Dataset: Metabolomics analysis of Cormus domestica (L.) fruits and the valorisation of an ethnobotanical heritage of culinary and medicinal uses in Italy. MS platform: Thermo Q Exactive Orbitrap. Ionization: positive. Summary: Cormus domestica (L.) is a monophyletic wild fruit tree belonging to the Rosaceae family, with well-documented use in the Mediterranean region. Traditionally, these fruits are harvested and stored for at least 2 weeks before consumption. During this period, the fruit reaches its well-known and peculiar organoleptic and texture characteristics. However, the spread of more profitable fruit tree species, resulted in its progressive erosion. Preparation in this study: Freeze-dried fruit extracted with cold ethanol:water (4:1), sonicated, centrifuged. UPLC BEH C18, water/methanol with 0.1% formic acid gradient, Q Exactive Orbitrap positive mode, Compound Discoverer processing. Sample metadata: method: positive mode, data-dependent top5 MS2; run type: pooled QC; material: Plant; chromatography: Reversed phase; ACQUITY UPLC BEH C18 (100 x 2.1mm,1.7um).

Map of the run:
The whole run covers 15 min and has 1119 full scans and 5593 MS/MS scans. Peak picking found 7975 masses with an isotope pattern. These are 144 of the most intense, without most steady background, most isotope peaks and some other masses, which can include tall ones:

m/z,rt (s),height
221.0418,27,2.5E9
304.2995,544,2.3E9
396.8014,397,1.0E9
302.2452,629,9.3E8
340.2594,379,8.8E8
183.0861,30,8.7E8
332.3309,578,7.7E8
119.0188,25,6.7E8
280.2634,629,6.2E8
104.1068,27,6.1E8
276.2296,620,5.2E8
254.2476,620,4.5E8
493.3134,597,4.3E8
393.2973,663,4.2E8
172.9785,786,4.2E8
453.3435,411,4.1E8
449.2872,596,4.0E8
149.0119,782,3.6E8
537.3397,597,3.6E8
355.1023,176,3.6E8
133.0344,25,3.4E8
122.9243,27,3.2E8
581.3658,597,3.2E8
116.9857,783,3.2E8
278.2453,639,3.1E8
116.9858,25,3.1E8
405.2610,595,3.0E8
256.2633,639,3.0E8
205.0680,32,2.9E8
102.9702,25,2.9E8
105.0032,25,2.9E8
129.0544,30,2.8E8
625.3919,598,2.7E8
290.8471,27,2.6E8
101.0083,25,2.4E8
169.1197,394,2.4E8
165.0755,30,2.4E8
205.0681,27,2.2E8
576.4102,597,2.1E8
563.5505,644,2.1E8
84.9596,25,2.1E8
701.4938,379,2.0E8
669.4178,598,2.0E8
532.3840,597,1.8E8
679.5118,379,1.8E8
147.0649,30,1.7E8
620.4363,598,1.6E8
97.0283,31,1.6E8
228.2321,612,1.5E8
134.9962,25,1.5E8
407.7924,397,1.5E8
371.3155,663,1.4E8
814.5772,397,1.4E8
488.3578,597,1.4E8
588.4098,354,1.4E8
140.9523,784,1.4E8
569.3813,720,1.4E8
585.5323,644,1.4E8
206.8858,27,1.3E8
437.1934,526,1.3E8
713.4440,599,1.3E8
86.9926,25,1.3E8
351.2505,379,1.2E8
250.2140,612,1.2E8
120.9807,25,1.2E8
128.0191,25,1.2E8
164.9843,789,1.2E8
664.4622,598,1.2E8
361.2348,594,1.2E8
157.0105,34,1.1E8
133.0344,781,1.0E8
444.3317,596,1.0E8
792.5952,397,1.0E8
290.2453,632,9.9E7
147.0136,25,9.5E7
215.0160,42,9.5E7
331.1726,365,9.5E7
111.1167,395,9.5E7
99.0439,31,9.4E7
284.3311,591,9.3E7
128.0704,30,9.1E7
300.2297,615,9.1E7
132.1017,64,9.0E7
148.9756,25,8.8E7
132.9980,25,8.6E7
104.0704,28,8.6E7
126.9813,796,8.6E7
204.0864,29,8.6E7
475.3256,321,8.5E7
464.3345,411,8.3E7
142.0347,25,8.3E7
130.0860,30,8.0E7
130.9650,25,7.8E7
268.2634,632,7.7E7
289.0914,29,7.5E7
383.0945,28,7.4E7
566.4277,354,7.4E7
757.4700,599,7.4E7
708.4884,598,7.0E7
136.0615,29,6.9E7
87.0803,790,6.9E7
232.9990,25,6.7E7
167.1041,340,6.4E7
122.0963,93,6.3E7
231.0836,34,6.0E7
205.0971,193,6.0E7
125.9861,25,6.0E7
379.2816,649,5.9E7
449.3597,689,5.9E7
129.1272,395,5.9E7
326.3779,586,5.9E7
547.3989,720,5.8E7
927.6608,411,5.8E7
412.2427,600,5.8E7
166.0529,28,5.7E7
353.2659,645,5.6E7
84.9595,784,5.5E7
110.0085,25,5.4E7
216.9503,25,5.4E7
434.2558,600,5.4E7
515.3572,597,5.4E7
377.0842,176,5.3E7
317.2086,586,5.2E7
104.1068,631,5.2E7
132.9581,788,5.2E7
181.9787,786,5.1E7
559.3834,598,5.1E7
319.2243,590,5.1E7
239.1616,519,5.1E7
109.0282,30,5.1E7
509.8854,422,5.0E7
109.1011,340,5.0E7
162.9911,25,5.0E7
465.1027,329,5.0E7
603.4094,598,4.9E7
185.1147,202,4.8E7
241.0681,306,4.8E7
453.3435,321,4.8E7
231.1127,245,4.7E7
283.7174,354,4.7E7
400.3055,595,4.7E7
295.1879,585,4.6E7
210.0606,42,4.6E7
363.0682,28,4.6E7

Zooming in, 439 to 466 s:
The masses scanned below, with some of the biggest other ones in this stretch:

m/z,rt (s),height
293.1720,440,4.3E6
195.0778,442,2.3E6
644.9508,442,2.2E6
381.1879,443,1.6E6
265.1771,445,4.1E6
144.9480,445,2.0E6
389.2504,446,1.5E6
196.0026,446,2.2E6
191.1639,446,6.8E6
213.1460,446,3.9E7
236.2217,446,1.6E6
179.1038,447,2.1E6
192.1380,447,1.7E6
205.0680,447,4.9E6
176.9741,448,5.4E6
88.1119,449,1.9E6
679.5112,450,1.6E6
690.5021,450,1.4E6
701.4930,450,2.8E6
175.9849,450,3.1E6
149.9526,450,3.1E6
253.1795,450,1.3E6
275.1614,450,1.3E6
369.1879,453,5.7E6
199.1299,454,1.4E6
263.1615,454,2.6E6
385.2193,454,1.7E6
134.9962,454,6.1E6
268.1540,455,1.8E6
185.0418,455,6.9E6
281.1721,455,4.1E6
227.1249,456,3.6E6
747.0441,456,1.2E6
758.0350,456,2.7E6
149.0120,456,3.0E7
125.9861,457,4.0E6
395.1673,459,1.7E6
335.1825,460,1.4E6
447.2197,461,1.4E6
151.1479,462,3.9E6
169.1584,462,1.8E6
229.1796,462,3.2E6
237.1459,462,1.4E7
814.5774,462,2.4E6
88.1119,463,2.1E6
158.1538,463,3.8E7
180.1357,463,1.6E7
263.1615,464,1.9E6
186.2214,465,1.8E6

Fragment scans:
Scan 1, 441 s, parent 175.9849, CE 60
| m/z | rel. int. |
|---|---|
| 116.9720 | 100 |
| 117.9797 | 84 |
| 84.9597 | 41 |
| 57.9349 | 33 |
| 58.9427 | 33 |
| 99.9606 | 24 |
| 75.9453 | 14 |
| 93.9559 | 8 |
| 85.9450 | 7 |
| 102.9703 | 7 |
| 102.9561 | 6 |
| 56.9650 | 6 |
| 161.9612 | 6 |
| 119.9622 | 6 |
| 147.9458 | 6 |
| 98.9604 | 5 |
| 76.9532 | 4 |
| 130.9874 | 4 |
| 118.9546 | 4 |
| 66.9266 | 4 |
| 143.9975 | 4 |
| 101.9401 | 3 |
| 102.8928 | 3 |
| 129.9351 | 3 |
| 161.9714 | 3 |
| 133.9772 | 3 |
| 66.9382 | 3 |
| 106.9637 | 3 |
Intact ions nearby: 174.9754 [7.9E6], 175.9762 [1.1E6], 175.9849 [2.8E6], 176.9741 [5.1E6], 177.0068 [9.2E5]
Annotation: Reads as inorganic or metal-containing ion.

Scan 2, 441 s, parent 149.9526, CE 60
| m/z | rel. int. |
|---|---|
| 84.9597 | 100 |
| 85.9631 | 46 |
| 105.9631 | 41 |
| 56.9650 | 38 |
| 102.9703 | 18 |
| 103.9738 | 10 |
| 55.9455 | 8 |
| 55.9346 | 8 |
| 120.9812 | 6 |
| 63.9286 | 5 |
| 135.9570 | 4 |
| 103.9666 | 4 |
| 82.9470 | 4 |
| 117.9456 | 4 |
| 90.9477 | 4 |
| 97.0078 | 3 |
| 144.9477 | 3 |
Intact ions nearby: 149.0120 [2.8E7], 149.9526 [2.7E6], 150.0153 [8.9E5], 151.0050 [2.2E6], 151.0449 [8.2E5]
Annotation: Reads as inorganic or metal-containing ion.

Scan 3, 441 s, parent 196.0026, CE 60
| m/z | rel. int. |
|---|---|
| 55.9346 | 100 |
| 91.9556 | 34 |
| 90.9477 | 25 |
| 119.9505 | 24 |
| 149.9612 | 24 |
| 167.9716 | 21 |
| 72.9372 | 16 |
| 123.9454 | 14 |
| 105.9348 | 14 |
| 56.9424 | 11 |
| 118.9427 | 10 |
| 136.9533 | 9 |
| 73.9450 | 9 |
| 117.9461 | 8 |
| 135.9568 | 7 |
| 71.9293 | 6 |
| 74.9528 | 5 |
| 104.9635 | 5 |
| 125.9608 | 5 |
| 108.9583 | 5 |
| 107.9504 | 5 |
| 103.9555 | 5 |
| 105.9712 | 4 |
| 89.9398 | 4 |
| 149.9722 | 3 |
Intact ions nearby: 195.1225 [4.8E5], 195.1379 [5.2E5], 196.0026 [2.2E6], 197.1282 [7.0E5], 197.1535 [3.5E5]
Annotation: Reads as inorganic or metal-containing ion.

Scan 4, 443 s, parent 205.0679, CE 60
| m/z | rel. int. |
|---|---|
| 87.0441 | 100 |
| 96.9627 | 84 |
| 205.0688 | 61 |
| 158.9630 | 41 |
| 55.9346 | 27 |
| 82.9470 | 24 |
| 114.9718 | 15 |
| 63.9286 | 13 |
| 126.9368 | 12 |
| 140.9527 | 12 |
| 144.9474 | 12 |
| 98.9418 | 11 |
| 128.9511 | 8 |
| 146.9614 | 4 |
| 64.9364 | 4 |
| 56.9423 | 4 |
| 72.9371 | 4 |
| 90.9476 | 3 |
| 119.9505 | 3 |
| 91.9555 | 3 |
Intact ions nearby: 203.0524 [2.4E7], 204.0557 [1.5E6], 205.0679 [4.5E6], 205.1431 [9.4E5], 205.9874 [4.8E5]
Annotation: The ion is C6H14NaO6+. This ion alone may not settle the call. Much of the strong signal is not assigned to this ion.

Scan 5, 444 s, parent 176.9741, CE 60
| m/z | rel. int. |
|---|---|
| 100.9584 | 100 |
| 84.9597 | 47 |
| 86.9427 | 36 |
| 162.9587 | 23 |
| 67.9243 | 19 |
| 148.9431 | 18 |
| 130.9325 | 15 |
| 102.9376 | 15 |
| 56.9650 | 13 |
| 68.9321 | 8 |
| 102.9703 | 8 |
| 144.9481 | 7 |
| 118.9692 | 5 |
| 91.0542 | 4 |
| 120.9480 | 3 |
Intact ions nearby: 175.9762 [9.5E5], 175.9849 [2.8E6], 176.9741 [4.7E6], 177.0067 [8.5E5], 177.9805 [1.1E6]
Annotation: Reads as inorganic or metal-containing ion.

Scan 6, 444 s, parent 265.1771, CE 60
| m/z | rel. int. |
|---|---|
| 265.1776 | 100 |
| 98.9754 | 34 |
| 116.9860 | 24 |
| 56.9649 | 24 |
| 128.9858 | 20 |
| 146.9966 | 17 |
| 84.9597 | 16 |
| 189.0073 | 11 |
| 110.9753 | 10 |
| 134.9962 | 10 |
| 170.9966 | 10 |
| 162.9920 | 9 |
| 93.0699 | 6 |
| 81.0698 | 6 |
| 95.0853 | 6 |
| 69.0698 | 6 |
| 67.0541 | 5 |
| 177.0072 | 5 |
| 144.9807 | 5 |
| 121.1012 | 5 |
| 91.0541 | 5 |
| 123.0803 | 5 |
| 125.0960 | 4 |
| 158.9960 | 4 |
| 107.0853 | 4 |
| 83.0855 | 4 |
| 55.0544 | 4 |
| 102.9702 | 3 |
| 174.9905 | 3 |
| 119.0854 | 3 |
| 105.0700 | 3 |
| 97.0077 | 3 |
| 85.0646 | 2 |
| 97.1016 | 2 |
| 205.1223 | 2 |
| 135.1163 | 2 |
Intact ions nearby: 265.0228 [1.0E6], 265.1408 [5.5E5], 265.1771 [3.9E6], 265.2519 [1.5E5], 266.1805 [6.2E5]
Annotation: Small ions: 125.0960 C8H13O+, 95.0853 C7H11+, 81.0698 C6H9+, 69.0698 C5H9+, 67.0541 C5H7+. No formula scored well. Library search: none.

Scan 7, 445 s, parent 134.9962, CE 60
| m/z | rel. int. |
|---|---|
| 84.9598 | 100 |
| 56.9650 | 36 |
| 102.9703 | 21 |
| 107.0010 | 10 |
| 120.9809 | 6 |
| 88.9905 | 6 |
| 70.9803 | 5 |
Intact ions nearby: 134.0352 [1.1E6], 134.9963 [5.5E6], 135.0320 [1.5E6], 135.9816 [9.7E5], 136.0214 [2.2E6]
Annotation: Reads as calcium adduct ion (CaC2H7O4+).

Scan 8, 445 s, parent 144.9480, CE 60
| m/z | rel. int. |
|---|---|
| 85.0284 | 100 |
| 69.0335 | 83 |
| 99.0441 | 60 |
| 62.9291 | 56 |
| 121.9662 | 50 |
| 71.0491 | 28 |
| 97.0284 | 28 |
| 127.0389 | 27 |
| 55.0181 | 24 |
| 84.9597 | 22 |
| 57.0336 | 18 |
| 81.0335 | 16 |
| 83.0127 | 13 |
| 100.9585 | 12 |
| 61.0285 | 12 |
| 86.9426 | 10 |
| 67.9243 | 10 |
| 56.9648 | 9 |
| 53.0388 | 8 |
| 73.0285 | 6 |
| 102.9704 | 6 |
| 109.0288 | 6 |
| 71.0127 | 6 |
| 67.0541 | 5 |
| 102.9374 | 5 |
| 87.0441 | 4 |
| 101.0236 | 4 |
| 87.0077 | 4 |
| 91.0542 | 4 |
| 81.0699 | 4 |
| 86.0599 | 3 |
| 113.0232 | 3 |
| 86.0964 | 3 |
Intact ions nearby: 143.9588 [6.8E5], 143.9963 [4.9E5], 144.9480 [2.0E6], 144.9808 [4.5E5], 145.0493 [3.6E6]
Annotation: Reads as inorganic or metal-containing ion. This scan alone may not settle the call. The spectrum may be mixed.

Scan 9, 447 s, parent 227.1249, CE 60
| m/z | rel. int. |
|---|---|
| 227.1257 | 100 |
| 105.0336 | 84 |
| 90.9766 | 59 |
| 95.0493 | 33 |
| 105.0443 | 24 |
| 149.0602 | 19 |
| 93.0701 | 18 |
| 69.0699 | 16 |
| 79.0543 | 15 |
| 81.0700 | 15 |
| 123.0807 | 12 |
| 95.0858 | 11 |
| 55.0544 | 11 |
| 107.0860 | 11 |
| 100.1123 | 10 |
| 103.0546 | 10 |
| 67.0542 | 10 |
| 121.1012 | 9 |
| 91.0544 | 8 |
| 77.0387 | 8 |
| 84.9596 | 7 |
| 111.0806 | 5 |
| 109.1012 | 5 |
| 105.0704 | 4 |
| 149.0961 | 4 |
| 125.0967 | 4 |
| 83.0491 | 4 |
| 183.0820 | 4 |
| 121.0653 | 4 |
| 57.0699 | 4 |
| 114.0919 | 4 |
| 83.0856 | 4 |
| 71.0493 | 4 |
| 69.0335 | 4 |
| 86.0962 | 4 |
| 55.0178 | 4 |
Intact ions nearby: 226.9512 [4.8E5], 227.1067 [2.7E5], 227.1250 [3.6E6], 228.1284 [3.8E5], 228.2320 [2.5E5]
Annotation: Ion formula probably C10H20NaO4+. This ion alone may not settle the call.

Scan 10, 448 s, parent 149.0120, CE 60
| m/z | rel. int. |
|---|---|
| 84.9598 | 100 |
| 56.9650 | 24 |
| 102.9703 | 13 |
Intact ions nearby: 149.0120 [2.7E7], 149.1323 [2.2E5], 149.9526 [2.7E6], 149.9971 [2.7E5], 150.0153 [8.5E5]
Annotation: Reads as calcium adduct ion (CaC3H9O4+).

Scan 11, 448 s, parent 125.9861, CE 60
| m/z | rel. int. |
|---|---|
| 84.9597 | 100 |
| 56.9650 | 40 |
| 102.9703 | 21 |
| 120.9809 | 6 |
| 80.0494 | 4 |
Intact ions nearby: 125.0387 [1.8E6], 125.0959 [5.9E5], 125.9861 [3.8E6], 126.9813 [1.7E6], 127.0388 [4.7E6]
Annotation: Reads as calcium adduct ion (CaC3H4NO2+).

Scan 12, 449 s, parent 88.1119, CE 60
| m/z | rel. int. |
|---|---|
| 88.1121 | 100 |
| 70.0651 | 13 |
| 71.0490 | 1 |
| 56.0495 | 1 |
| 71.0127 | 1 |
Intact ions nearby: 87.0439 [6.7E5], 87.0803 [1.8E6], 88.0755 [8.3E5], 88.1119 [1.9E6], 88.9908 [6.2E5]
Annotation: Ion formula probably C5H14N+.

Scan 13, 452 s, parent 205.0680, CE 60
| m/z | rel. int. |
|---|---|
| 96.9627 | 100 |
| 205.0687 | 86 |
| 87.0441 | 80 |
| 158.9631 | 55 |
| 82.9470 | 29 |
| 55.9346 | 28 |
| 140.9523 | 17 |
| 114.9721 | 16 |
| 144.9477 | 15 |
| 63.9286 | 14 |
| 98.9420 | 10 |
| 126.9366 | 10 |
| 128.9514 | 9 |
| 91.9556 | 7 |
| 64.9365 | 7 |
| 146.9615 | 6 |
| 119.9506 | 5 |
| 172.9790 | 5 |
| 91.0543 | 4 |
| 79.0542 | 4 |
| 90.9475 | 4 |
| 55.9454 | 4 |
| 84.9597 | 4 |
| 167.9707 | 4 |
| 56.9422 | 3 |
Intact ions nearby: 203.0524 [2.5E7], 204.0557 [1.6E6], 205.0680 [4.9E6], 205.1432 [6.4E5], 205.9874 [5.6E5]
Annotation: The ion is C6H14NaO6+. This ion alone may not settle the call. Much of the strong signal is not assigned to this ion.

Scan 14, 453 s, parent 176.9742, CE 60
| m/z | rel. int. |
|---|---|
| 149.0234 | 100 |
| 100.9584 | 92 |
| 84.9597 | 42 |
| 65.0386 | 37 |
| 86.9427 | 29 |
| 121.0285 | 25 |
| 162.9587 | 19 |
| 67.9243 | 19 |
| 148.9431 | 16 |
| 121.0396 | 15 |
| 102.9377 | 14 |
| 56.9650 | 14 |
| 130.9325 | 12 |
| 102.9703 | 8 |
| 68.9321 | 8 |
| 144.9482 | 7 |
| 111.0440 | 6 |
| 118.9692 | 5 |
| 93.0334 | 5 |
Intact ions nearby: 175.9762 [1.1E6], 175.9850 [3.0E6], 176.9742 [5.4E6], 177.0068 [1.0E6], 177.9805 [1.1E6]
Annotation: Reads as inorganic or metal-containing ion.

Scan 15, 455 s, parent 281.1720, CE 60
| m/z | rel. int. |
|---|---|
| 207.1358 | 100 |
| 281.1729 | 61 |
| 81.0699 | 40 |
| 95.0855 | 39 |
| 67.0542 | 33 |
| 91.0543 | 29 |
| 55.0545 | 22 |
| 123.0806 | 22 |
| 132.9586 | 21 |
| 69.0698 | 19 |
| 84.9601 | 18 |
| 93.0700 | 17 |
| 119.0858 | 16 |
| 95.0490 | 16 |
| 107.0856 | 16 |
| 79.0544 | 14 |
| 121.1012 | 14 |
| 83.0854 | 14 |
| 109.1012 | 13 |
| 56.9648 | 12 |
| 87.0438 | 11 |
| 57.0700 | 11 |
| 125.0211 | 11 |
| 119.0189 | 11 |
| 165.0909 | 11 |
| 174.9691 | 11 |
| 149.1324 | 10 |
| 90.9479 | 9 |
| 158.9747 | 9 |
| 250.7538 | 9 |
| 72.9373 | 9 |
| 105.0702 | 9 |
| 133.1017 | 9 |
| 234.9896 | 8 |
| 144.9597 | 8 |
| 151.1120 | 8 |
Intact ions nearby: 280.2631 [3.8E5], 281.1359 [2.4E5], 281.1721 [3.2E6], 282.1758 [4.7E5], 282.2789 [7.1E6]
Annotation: Likely formula C14H26O4 ([M+Na]+, ion C14H26NaO4+). This scan alone may not settle the call.

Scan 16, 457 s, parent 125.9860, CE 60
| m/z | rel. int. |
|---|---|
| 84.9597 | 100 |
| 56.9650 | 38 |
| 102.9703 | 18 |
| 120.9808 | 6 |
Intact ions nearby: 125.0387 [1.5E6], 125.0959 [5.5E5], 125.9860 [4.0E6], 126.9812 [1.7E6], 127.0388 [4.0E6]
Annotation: Reads as calcium adduct ion (CaC3H4NO2+).

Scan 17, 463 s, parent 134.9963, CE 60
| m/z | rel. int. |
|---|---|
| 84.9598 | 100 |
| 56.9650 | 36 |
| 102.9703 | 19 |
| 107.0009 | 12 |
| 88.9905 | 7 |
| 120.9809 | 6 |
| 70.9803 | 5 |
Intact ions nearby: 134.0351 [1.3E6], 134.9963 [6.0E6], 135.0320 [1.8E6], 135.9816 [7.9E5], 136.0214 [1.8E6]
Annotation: Reads as calcium adduct ion (CaC2H7O4+).

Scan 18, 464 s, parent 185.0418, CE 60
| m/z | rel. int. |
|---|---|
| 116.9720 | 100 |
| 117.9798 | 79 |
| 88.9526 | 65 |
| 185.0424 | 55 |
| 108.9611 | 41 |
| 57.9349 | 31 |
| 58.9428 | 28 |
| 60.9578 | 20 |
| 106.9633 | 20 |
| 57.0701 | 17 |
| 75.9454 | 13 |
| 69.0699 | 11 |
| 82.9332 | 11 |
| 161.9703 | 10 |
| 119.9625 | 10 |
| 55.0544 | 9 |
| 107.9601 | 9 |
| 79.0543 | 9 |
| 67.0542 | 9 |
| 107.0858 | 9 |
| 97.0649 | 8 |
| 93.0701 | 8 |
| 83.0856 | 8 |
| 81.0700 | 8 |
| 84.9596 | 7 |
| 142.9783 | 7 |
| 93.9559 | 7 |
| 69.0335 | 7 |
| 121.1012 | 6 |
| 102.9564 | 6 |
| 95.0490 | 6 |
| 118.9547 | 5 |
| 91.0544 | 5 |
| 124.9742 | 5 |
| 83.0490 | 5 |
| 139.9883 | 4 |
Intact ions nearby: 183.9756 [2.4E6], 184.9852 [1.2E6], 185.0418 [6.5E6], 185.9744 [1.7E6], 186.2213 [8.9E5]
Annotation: Fragments: 83.0490 C5H7O+, 69.0335 C4H5O+, 67.0542 C5H7+, 57.0701 C4H9+, 55.0544 C4H7+. Ion formula probably C6H10NaO5+. Much of the strong signal is not assigned to this ion.

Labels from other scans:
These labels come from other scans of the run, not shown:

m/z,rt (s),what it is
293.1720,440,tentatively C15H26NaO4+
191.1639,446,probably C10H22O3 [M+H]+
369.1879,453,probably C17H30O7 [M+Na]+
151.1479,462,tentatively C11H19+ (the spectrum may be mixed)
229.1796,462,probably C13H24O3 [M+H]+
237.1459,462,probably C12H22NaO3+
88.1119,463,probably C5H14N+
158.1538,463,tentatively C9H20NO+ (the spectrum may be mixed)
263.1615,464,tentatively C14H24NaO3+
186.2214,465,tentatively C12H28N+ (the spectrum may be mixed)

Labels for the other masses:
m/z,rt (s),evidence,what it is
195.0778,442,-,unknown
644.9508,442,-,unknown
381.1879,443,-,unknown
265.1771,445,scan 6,unknown
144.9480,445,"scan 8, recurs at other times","probably an inorganic or metal-containing ion (perhaps background, or a peak's tail)"
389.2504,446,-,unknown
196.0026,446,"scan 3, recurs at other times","probably an inorganic or metal-containing ion (perhaps background, or a peak's tail)"
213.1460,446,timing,probably [M+Na]+ of the molecule that gives 191.1639 (C10H22O3)
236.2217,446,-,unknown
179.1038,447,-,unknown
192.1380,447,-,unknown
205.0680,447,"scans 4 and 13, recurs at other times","probably C6H14NaO6+ (the spectrum may be mixed) (perhaps background, or a peak's tail)"
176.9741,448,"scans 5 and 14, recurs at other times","probably an inorganic or metal-containing ion (perhaps background, or a peak's tail)"
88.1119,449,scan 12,tentatively C5H14N+
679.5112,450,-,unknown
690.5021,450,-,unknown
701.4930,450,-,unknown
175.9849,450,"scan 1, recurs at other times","probably an inorganic or metal-containing ion (perhaps background, or a peak's tail)"
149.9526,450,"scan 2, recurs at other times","probably an inorganic or metal-containing ion (perhaps background, or a peak's tail)"
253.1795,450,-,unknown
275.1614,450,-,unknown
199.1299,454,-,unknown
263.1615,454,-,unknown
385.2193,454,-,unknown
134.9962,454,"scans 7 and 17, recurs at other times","probably a calcium adduct ion (perhaps background, or a peak's tail)"
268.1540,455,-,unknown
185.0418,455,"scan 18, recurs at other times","tentatively C6H10NaO5+ (the spectrum may be mixed) (perhaps background, or a peak's tail)"
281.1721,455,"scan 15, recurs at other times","probably C14H26O4 [M+Na]+ (perhaps background, or a peak's tail)"
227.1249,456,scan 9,tentatively C10H20NaO4+
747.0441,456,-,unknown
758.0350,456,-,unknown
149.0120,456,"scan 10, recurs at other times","probably a calcium adduct ion (perhaps background, or a peak's tail)"
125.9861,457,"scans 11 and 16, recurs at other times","probably a calcium adduct ion (perhaps background, or a peak's tail)"
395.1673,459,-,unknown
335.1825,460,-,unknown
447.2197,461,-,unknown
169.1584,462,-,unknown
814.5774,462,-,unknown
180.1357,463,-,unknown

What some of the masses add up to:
- At 446 s, 2 masses probably come from one molecule, C10H22O3: 191.1639 [M+H]+ and 213.1460 [M+Na]+.